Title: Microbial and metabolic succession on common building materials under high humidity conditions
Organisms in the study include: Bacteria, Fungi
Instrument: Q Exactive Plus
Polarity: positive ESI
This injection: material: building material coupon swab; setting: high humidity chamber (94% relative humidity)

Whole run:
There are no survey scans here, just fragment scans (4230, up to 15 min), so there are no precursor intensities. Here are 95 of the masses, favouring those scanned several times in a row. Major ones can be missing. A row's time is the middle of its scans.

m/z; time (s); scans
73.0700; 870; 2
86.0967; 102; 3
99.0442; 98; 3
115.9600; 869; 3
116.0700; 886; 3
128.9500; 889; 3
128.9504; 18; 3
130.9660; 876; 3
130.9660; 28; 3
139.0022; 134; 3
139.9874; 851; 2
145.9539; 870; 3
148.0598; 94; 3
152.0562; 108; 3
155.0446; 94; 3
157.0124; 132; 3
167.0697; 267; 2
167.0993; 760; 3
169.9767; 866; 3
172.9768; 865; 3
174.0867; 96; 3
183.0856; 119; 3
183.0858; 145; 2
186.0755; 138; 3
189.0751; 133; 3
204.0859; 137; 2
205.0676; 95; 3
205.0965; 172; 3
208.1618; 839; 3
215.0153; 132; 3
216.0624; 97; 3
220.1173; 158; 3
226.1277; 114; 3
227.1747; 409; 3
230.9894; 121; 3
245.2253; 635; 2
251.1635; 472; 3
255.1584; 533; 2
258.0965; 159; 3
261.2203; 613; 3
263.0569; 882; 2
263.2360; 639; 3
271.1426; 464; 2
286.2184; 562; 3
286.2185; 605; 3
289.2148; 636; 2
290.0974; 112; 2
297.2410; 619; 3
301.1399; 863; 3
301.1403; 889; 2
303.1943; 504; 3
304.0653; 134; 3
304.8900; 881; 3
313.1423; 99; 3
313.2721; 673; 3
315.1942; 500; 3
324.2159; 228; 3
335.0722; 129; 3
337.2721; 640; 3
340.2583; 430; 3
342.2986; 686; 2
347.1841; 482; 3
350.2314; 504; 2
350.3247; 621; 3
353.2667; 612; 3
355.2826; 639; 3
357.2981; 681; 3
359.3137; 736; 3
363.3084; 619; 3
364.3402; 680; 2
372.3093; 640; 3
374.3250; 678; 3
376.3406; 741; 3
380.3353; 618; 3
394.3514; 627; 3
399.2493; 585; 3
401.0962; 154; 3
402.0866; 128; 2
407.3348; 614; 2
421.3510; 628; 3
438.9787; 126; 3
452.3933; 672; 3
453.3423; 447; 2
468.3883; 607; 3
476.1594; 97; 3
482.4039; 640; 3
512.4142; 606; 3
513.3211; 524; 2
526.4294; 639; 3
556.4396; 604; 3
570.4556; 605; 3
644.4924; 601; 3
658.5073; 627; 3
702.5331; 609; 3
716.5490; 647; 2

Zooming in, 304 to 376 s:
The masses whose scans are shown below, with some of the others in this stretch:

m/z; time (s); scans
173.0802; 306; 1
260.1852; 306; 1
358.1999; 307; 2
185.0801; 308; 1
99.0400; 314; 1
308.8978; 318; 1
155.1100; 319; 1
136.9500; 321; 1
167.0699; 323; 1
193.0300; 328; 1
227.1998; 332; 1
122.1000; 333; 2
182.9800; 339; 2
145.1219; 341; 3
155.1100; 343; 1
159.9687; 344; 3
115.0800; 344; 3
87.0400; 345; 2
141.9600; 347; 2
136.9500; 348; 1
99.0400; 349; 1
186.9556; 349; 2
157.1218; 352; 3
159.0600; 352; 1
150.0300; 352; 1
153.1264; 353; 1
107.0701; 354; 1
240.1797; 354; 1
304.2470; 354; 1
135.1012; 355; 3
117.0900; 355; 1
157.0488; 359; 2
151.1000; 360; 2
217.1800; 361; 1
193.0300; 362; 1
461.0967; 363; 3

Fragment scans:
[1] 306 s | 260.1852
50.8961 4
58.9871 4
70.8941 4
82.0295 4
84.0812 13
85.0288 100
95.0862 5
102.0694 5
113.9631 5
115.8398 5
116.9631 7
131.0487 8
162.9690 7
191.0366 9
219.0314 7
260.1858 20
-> Tentative composition C13H26NO4+. Estimated probability 0.74.

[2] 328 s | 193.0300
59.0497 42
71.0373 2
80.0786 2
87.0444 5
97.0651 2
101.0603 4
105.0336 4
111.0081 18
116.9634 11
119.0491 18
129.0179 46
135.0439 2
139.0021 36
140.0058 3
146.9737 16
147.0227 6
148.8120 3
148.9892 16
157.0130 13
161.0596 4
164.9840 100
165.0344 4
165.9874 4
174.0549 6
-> Small ions: 59.0497 C3H7O+. No confident formula. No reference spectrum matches.

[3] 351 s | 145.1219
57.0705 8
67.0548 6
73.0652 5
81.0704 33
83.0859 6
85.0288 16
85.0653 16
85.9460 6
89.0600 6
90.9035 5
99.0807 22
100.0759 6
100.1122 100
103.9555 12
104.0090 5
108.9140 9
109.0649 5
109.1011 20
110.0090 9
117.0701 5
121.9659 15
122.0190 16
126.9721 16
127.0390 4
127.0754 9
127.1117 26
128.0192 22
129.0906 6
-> Mass differences fit H2O to 127.1117, 2 H2O to 109.1011, C2H6O to 99.0807. C8H17O2+; most likely C8H16O2 as [M+H]+. No structure assigned. Some main peaks are unassigned, so the spectrum may be mixed.

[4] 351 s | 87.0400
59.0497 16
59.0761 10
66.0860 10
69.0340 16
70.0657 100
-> No confident formula. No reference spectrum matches.

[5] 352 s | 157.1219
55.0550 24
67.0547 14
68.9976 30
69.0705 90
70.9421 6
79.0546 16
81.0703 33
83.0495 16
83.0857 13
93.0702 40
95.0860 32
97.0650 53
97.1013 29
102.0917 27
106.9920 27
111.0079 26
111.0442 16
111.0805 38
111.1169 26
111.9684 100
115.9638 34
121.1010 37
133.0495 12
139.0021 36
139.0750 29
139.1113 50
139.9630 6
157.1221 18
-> Mass differences fit H2O to 139.1113, 2 H2O to 121.1010, C2H6O to 111.0805, C2H4O2 to 97.1013. Assigned product ions: 139.1113 C9H15O+, 97.0650 C6H9O+, 69.0705 C5H9+. C9H17O2+; most likely C9H16O2 as [M+H]+. No structure assigned. Estimated probability 0.97.
Possible structures for C9H16O2 [M+H]+ (probability): Delta-nonalactone, CCCCC1CCCC(=O)O1, p=11%; Hept-trans-2-en-1-yl acetate, CCCCC=CCOC(C)=O, p=7%; Allyl hexanoate, C=CCOC(=O)CCCCC, p=7%; hex-2-en-1-yl propanoate, CCCC=CCOC(=O)CC, p=4%; something else, p=71%

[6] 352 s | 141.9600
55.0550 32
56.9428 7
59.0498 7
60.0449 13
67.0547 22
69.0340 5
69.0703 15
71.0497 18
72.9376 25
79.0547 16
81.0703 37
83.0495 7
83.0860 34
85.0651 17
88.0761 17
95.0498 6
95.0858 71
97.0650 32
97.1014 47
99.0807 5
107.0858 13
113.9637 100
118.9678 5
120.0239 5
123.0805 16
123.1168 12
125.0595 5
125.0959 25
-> No confident formula. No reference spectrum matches.

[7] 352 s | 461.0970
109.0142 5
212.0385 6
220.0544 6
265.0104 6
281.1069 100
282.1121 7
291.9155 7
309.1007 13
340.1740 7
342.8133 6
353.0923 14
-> Tentative formulas, best first: C14H26N2O11PS+, score 0.17. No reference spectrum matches.

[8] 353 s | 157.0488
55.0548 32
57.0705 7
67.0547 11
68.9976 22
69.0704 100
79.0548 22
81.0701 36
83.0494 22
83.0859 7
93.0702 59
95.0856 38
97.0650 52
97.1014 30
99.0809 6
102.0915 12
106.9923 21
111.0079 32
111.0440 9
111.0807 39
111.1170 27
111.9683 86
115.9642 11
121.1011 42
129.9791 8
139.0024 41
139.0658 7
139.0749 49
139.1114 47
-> Mass differences fit C2H6O to 111.0079, C2H2O3 to 83.0494. Tentative composition C7H9O4+. The call may need more than this one scan. Some main peaks are unassigned, so the spectrum may be mixed.

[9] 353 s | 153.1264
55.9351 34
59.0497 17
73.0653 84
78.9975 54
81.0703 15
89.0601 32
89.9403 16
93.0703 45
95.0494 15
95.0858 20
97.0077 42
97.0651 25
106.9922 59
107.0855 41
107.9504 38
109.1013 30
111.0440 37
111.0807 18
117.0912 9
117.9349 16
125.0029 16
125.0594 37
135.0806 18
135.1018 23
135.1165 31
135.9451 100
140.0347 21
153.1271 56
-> Mass differences fit H2O to 135.1165, C3H6 to 111.0807, C2H6O to 107.0855, C4H8 to 97.0651. C10H17O+; most likely C10H16O as [M+H]+. No structure assigned. Some main peaks are unassigned, so the spectrum may be mixed.

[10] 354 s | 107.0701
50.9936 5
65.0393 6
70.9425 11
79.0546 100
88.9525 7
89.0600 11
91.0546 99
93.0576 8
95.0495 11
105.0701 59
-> Mass differences fit H2O to 89.0600. Composition C4H11O3+; not identified further. A better scan would help confirm this. Some main peaks are unassigned, so the spectrum may be mixed.

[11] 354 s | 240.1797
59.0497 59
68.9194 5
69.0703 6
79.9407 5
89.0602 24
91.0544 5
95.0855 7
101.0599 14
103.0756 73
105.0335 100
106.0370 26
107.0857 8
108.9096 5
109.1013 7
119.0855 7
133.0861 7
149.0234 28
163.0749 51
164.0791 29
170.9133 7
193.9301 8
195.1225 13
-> Mass differences fit C2H7N to 195.1225. Composition C10H26NO5+; not identified further.

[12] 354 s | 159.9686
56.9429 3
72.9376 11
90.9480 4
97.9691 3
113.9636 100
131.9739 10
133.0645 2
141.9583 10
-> Reads as inorganic or metal-containing ion. Estimated probability 0.80.

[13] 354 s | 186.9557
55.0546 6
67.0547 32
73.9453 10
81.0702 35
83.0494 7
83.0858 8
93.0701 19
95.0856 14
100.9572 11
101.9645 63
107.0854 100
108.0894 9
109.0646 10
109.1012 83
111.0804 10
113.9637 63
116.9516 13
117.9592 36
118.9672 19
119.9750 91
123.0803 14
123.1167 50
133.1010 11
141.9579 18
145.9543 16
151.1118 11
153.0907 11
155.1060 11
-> Reads as inorganic or metal-containing ion. Estimated probability 0.80.

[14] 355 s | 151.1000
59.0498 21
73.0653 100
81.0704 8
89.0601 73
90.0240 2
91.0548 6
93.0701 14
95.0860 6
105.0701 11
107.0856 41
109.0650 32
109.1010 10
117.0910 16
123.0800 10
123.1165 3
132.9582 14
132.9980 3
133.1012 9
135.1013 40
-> Small ions: 109.1010 C8H13+, 109.0650 C7H9O+, 107.0856 C8H11+, 105.0701 C8H9+, 93.0701 C7H9+. No confident formula. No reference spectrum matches.

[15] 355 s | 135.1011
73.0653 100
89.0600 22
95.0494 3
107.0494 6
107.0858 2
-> Mass differences fit C2H6O to 89.0600. Likely 2-(2-Ethoxyethoxy)ethanol, CCOCCOCCO (C6H14O3, [M+H]+). Estimated probability 0.80.
Possible structures for C6H14O3 [M+H]+ (probability): 2-(2-Ethoxyethoxy)ethanol, CCOCCOCCO, p=80%; something else, p=20%

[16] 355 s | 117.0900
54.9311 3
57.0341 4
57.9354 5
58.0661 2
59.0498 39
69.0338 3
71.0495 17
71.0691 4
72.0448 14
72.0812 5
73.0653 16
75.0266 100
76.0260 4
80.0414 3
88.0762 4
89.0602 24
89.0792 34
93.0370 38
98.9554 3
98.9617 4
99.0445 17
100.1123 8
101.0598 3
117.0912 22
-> Mass differences fit C2H4 to 89.0602, C2H6O to 71.0495. Assigned product ions: 89.0602 C4H9O2+, 73.0653 C4H9O+, 71.0495 C4H7O+, 59.0498 C3H7O+. C6H13O2+; most likely C6H12O2 as [M+H]+. No structure assigned. Some main peaks are unassigned, so the spectrum may be mixed.

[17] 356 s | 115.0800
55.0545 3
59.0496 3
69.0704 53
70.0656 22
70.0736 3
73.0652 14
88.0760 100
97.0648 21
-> No confident formula. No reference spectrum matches.

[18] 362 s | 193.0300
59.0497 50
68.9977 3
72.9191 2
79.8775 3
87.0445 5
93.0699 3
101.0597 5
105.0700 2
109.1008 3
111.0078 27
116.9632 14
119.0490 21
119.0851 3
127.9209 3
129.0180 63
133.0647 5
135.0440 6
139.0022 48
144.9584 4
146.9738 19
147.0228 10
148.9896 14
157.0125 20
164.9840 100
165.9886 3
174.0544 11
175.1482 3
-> Small ions: 87.0445 C4H7O2+, 59.0497 C3H7O+. No confident formula. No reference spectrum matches.

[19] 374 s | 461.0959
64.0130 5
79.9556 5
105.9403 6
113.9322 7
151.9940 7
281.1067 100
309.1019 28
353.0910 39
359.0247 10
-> Tentative formulas, best first: C16H21N4O10S+, score 0.27. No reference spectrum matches.

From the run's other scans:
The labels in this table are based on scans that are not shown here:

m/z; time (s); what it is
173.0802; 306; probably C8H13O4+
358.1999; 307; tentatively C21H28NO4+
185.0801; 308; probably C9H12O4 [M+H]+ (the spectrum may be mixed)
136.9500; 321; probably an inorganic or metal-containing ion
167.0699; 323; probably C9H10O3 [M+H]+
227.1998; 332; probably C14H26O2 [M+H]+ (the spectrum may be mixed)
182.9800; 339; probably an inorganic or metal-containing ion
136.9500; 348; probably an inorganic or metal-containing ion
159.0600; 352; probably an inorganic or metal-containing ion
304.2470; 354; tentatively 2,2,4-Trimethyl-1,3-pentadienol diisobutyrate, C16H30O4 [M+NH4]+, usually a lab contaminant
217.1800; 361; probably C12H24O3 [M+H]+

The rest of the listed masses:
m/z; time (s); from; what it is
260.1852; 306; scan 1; tentatively C13H26NO4+
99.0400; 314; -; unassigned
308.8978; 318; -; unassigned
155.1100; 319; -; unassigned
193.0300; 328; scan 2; unassigned
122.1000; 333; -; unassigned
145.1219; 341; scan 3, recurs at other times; probably C8H16O2 [M+H]+ (the spectrum may be mixed) (perhaps background, or a peak's tail)
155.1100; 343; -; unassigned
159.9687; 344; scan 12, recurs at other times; probably an inorganic or metal-containing ion (perhaps background, or a peak's tail)
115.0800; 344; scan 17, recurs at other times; unassigned (perhaps background, or a peak's tail)
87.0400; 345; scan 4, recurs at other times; unassigned (perhaps background, or a peak's tail)
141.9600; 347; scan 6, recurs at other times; unassigned (perhaps background, or a peak's tail)
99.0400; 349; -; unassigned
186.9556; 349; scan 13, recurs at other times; probably an inorganic or metal-containing ion (perhaps background, or a peak's tail)
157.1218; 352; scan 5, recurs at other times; probably C9H16O2 [M+H]+ (perhaps background, or a peak's tail)
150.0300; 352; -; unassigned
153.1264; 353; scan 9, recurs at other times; probably C10H16O [M+H]+ (the spectrum may be mixed) (perhaps background, or a peak's tail)
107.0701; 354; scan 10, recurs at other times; probably C4H11O3+ (the spectrum may be mixed) (perhaps background, or a peak's tail)
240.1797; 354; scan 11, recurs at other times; probably C10H26NO5+ (perhaps background, or a peak's tail)
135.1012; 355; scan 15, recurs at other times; likely 2-(2-Ethoxyethoxy)ethanol, C6H14O3 [M+H]+, usually a lab contaminant (perhaps background, or a peak's tail)
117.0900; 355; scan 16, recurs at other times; probably C6H12O2 [M+H]+ (the spectrum may be mixed) (perhaps background, or a peak's tail)
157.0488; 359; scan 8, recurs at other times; tentatively C7H9O4+ (the spectrum may be mixed) (perhaps background, or a peak's tail)
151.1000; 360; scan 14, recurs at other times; unassigned (perhaps background, or a peak's tail)
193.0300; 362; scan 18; unassigned
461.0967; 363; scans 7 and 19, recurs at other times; unassigned (perhaps background, or a peak's tail)